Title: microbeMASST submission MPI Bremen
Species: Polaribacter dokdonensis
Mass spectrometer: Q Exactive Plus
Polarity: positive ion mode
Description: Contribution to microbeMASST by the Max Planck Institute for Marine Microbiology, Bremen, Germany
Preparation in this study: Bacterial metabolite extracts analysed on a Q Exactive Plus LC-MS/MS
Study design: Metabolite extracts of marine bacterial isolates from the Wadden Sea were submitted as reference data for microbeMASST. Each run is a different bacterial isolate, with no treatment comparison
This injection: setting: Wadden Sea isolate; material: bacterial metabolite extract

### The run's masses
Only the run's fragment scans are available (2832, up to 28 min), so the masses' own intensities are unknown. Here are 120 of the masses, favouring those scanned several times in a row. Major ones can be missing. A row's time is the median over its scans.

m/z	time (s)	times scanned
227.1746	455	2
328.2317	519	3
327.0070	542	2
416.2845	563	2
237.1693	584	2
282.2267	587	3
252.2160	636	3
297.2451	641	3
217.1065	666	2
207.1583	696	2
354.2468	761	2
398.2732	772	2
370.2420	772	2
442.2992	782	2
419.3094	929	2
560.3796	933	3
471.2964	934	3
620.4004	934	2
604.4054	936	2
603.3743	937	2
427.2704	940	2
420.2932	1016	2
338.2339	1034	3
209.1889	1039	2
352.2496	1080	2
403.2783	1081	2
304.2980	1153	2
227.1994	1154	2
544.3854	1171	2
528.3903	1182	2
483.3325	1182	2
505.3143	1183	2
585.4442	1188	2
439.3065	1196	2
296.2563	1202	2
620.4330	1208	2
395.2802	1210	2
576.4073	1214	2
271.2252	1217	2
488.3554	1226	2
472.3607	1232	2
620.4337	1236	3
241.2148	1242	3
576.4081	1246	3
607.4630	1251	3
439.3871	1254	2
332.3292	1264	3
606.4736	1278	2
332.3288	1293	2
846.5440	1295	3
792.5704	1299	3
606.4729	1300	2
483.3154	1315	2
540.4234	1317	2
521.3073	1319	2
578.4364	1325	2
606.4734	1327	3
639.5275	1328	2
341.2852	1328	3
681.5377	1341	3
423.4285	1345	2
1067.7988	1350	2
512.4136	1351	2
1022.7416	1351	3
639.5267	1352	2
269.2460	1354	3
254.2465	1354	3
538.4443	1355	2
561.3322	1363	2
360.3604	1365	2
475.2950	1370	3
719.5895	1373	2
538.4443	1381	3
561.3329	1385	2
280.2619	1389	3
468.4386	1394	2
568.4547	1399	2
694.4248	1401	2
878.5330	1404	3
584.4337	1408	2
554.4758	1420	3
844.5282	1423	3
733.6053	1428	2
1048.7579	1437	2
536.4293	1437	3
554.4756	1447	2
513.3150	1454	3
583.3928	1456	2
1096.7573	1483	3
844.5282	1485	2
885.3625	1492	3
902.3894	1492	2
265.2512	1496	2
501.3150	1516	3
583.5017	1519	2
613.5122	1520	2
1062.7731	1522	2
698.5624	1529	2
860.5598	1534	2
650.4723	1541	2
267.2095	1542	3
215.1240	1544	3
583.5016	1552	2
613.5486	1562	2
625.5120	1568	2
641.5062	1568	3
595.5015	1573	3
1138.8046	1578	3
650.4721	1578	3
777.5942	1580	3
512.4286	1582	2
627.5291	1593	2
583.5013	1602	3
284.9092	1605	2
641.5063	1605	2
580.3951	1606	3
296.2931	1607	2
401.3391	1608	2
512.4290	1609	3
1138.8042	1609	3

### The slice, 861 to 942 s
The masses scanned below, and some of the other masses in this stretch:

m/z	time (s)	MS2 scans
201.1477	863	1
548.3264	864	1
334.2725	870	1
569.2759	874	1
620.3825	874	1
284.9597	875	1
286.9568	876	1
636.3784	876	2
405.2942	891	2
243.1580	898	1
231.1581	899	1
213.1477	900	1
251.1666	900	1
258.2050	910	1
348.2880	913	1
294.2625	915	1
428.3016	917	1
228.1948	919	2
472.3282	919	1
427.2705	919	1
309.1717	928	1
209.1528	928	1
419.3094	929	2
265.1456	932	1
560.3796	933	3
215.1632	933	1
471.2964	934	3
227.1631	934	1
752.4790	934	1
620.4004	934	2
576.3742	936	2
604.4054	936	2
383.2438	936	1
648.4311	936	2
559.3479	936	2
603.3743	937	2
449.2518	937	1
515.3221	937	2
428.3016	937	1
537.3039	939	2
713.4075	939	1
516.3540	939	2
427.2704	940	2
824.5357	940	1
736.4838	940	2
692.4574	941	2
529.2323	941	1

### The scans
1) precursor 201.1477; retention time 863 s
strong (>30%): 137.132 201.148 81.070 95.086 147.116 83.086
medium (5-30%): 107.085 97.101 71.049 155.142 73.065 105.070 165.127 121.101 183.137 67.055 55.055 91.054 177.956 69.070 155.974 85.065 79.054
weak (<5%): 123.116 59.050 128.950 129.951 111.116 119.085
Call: Assigned ions: 147.116 C11H15+, 137.132 C10H17+, 95.086 C7H11+, 81.070 C6H9+. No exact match. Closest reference: Brassylic acid, O=C(O)CCCCCCCCCCCC(=O)O ([M+H-H2O]+ 227.1642), shifted by -26.0157 (-C2H2). Ion formula C11H21O3+. The scaffold is a hypothesis.

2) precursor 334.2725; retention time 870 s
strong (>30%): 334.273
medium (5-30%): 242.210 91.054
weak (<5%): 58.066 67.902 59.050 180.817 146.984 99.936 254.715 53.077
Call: C21H36NO2+; most likely C21H36NO2 as [M]+. No structure assigned.
Ranked candidates for C21H36NO2 [M]+:
- 0.20 C[N+](C)(CCCCCCCCCCCC(=O)O)Cc1ccccc1 (in silico)
- 0.80 not listed

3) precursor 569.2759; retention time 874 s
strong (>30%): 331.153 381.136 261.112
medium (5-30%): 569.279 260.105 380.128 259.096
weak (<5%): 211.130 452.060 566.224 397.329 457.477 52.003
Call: No annotation.

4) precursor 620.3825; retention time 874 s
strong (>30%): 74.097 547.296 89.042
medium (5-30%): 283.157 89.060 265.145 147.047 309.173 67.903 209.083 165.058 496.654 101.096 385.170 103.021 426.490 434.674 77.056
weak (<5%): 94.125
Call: Fragments with one fitting formula: 101.096 C6H13O+, 89.060 C4H9O2+, 74.097 C4H12N+. Commonly read as 89.060 (polyethylene glycol unit), though other structures fit.

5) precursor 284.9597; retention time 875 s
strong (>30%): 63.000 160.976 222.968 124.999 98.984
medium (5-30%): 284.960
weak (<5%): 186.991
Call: Putatively Tris(2-chloroethyl) phosphate (C6H12Cl3O4P, [M+H]+): O=P(OCCCl)(OCCCl)OCCCl

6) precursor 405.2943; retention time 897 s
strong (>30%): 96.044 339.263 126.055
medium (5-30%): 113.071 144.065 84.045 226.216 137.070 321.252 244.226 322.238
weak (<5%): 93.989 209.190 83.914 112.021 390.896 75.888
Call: Fragment formulas: 339.263 C19H35N2O3+, 126.055 C6H8NO2+, 96.044 C5H6NO+. C20H41N2O6+; most likely C20H40N2O6 as [M+H]+. No structure assigned.

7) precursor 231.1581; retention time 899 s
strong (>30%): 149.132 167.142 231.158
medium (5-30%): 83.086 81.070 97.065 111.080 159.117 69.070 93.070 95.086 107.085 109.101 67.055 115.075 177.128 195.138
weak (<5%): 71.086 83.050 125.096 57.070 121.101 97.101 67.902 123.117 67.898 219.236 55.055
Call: C12H23O4+; most likely C12H22O4 as [M+H]+. No structure assigned.
Ranked candidates for C12H22O4 [M+H]+:
- 0.39 Dodecanedioic acid, O=C(O)CCCCCCCCCCC(=O)O
- 0.61 not listed

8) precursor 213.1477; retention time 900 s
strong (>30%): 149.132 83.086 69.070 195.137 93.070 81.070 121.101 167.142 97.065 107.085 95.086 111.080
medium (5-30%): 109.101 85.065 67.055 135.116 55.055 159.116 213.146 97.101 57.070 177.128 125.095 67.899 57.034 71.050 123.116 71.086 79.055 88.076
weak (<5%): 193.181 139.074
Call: Elutes with scan 7, and together they fit one molecule, C12H22O4, as [M+H]+ there and [M+H-H2O]+ here. [M+H-H2O]+ of Dodecanedioic acid (C12H22O4); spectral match. O=C(O)CCCCCCCCCCC(=O)O Lipid shorthand: FA 12:1;O2. The spectrum does not place double bonds or branches.

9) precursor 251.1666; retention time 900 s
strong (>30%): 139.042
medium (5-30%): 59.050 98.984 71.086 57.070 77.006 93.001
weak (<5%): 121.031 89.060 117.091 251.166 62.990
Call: Candidate ion formulas, none certain: C12H27O3S+ 0.48. Fragments with one fitting formula: 71.086 C5H11+, 59.050 C3H7O+, 57.070 C4H9+.

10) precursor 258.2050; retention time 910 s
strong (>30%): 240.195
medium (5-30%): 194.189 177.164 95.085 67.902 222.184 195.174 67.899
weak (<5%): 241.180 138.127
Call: Fragment formulas: 241.180 C14H25O3+, 240.195 C14H26NO2+, 222.184 C14H24NO+, 195.174 C13H23O+, 177.164 C13H21+, 95.085 C7H11+. C14H28NO3+; most likely C14H27NO3 as [M+H]+. No structure assigned.
Ranked candidates for C14H27NO3 [M+H]+:
- 0.12 14-amino-14-oxotetradecanoic acid, NC(=O)CCCCCCCCCCCCC(=O)O (in silico)
- 0.06 14-amino-7-oxotetradecanoic acid, NCCCCCCCC(=O)CCCCCC(=O)O
- 0.82 not listed

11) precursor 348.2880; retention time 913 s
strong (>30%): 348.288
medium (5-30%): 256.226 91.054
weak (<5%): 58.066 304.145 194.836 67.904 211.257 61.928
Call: Assigned product ions: 256.226 C15H30NO2+, 91.054 C7H7+, 58.066 C3H8N+. C22H38NO2+; most likely C22H38NO2 as [M]+. No structure assigned.
Ranked candidates for C22H38NO2 [M]+:
- 0.16 C[N+](C)(CCCCCCCCCCCCC(=O)O)Cc1ccccc1 (in silico)
- 0.07 Benzyl-(1-methoxycarbonyl-undecyl)-dimethyl-ammonium, CCCCCCCCCCC(C(=O)OC)[N+](C)(C)Cc1ccccc1
- 0.77 not listed

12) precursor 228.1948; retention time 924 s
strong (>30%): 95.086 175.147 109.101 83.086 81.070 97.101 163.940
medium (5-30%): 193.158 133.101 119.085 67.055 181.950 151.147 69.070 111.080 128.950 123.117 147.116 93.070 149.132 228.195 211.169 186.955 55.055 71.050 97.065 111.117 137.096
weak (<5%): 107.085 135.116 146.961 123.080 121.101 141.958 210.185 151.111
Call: The ion is C13H26NO2+.

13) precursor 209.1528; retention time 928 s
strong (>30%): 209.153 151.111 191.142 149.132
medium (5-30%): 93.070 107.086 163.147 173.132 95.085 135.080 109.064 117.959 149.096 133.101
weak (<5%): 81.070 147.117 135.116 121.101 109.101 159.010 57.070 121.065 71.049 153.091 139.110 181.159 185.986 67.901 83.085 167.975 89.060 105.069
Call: The ion is C13H21O2+.

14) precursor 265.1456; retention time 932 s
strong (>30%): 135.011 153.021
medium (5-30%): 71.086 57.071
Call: C12H25O4S+; most likely C12H24O4S as [M+H]+. No structure assigned.

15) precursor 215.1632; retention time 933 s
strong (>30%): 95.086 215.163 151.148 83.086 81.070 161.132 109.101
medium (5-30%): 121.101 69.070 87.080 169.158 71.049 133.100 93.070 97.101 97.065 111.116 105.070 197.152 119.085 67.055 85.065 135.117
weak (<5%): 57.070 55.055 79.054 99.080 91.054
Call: Fragment formulas: 151.148 C11H19+, 95.086 C7H11+, 83.086 C6H11+. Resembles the [M+H-H2O]+ spectrum of Dodecanedioic acid (O=C(O)CCCCCCCCCCC(=O)O, m/z 213.1485); the precursor differs by +H2. Ion formula C12H23O3+. Probably two more hydrogens (a reduced form); the site is not known. Treat the relationship as a lead only.

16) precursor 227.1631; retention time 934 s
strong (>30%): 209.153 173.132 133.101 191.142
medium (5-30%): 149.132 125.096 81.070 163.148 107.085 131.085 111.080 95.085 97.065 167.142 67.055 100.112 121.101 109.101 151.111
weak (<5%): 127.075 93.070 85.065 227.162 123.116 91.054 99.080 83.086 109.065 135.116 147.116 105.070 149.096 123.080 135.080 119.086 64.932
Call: Fragment formulas: 209.153 C13H21O2+, 191.142 C13H19O+, 173.132 C13H17+, 149.132 C11H17+, 133.101 C10H13+, 125.096 C8H13O+. The ion is C13H23O3+.

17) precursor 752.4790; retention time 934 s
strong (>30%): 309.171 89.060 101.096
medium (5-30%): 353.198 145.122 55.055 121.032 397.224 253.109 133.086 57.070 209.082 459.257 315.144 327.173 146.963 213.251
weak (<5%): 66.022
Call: Best ion formula, uncertain: C34H74NO14S+.

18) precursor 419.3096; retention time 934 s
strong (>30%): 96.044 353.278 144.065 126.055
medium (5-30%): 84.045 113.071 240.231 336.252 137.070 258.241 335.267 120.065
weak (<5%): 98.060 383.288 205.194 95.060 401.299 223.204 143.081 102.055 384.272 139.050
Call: Best ion formula, uncertain: C21H43N2O6+.

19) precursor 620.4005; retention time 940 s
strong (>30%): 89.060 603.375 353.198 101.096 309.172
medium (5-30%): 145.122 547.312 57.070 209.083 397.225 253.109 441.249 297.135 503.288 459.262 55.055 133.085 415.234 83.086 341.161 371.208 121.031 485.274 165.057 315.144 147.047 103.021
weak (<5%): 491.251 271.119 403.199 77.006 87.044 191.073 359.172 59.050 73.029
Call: Best ion formula, uncertain: C28H62NO11S+. A better scan would help confirm this.

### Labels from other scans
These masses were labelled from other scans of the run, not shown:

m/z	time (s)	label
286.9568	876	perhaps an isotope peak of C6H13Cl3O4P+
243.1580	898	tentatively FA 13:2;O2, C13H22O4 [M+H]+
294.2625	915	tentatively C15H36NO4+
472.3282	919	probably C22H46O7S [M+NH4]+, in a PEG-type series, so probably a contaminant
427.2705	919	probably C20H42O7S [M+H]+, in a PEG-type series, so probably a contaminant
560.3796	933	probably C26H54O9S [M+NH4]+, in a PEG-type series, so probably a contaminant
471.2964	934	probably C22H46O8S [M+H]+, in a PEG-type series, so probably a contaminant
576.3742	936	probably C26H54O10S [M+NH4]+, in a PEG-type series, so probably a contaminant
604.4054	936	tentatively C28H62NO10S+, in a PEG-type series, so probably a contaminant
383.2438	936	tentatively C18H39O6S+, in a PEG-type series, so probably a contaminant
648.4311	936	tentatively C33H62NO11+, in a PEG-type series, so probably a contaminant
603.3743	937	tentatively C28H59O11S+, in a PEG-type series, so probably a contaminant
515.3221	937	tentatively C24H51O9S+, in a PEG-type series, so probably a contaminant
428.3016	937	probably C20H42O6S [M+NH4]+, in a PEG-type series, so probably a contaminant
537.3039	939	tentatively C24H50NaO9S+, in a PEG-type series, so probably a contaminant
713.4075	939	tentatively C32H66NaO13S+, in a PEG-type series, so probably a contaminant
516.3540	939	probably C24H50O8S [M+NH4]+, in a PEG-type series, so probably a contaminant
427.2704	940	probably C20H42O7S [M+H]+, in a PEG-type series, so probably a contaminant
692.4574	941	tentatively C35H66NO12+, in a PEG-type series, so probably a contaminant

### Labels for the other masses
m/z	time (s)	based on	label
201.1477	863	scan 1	C11H21O3+
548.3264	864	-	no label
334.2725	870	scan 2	probably C21H36NO2 [M]+
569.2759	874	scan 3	no label
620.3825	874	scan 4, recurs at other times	no label (perhaps background, or a peak's tail)
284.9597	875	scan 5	putatively Tris(2-chloroethyl) phosphate, C6H12Cl3O4P [M+H]+, usually a lab contaminant
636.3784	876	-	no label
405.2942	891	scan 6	probably C20H40N2O6 [M+H]+
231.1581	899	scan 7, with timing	probably [M+H]+ of the molecule that gives 213.1477 (putatively Dodecanedioic acid or an isomer)
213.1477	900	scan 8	putatively Dodecanedioic acid or an isomer, C12H22O4 [M+H-H2O]+
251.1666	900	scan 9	no label
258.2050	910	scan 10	probably C14H27NO3 [M+H]+
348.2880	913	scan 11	probably C22H38NO2 [M]+
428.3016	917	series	probably an ethoxylated polymer, one of a series with steps of C2H4O
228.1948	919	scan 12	C13H26NO2+
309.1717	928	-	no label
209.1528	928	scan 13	C13H21O2+
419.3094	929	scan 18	tentatively C21H43N2O6+
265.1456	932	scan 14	probably C12H24O4S [M+H]+
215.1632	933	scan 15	C12H23O3+
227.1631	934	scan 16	C13H23O3+
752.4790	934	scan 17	tentatively C34H74NO14S+, in a PEG-type series, so probably a contaminant
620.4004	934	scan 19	tentatively C28H62NO11S+, in a PEG-type series, so probably a contaminant
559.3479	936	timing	probably [M+H]+ of the molecule that gives 576.3742 (C26H54O10S), in a PEG-type series, so probably a contaminant
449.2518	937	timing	probably [M+Na]+ of the molecule that gives 427.2704 (C20H42O7S), in a PEG-type series, so probably a contaminant
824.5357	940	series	probably an ethoxylated polymer, one of a series with steps of C2H4O
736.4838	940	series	probably an ethoxylated polymer, one of a series with steps of C2H4O
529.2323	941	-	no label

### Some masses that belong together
- At 900 s, 2 masses probably come from one molecule, putatively Dodecanedioic acid or an isomer (C12H22O4): 213.1477 [M+H-H2O]+ and 231.1581 [M+H]+.
- At 936 s, 2 masses probably come from one molecule, C26H54O10S, in a PEG-type series, so probably a contaminant: 576.3742 [M+NH4]+ and 559.3479 [M+H]+.
- At 940 s, 2 masses probably come from one molecule, C20H42O7S, in a PEG-type series, so probably a contaminant: 427.2704 [M+H]+ and 449.2518 [M+Na]+.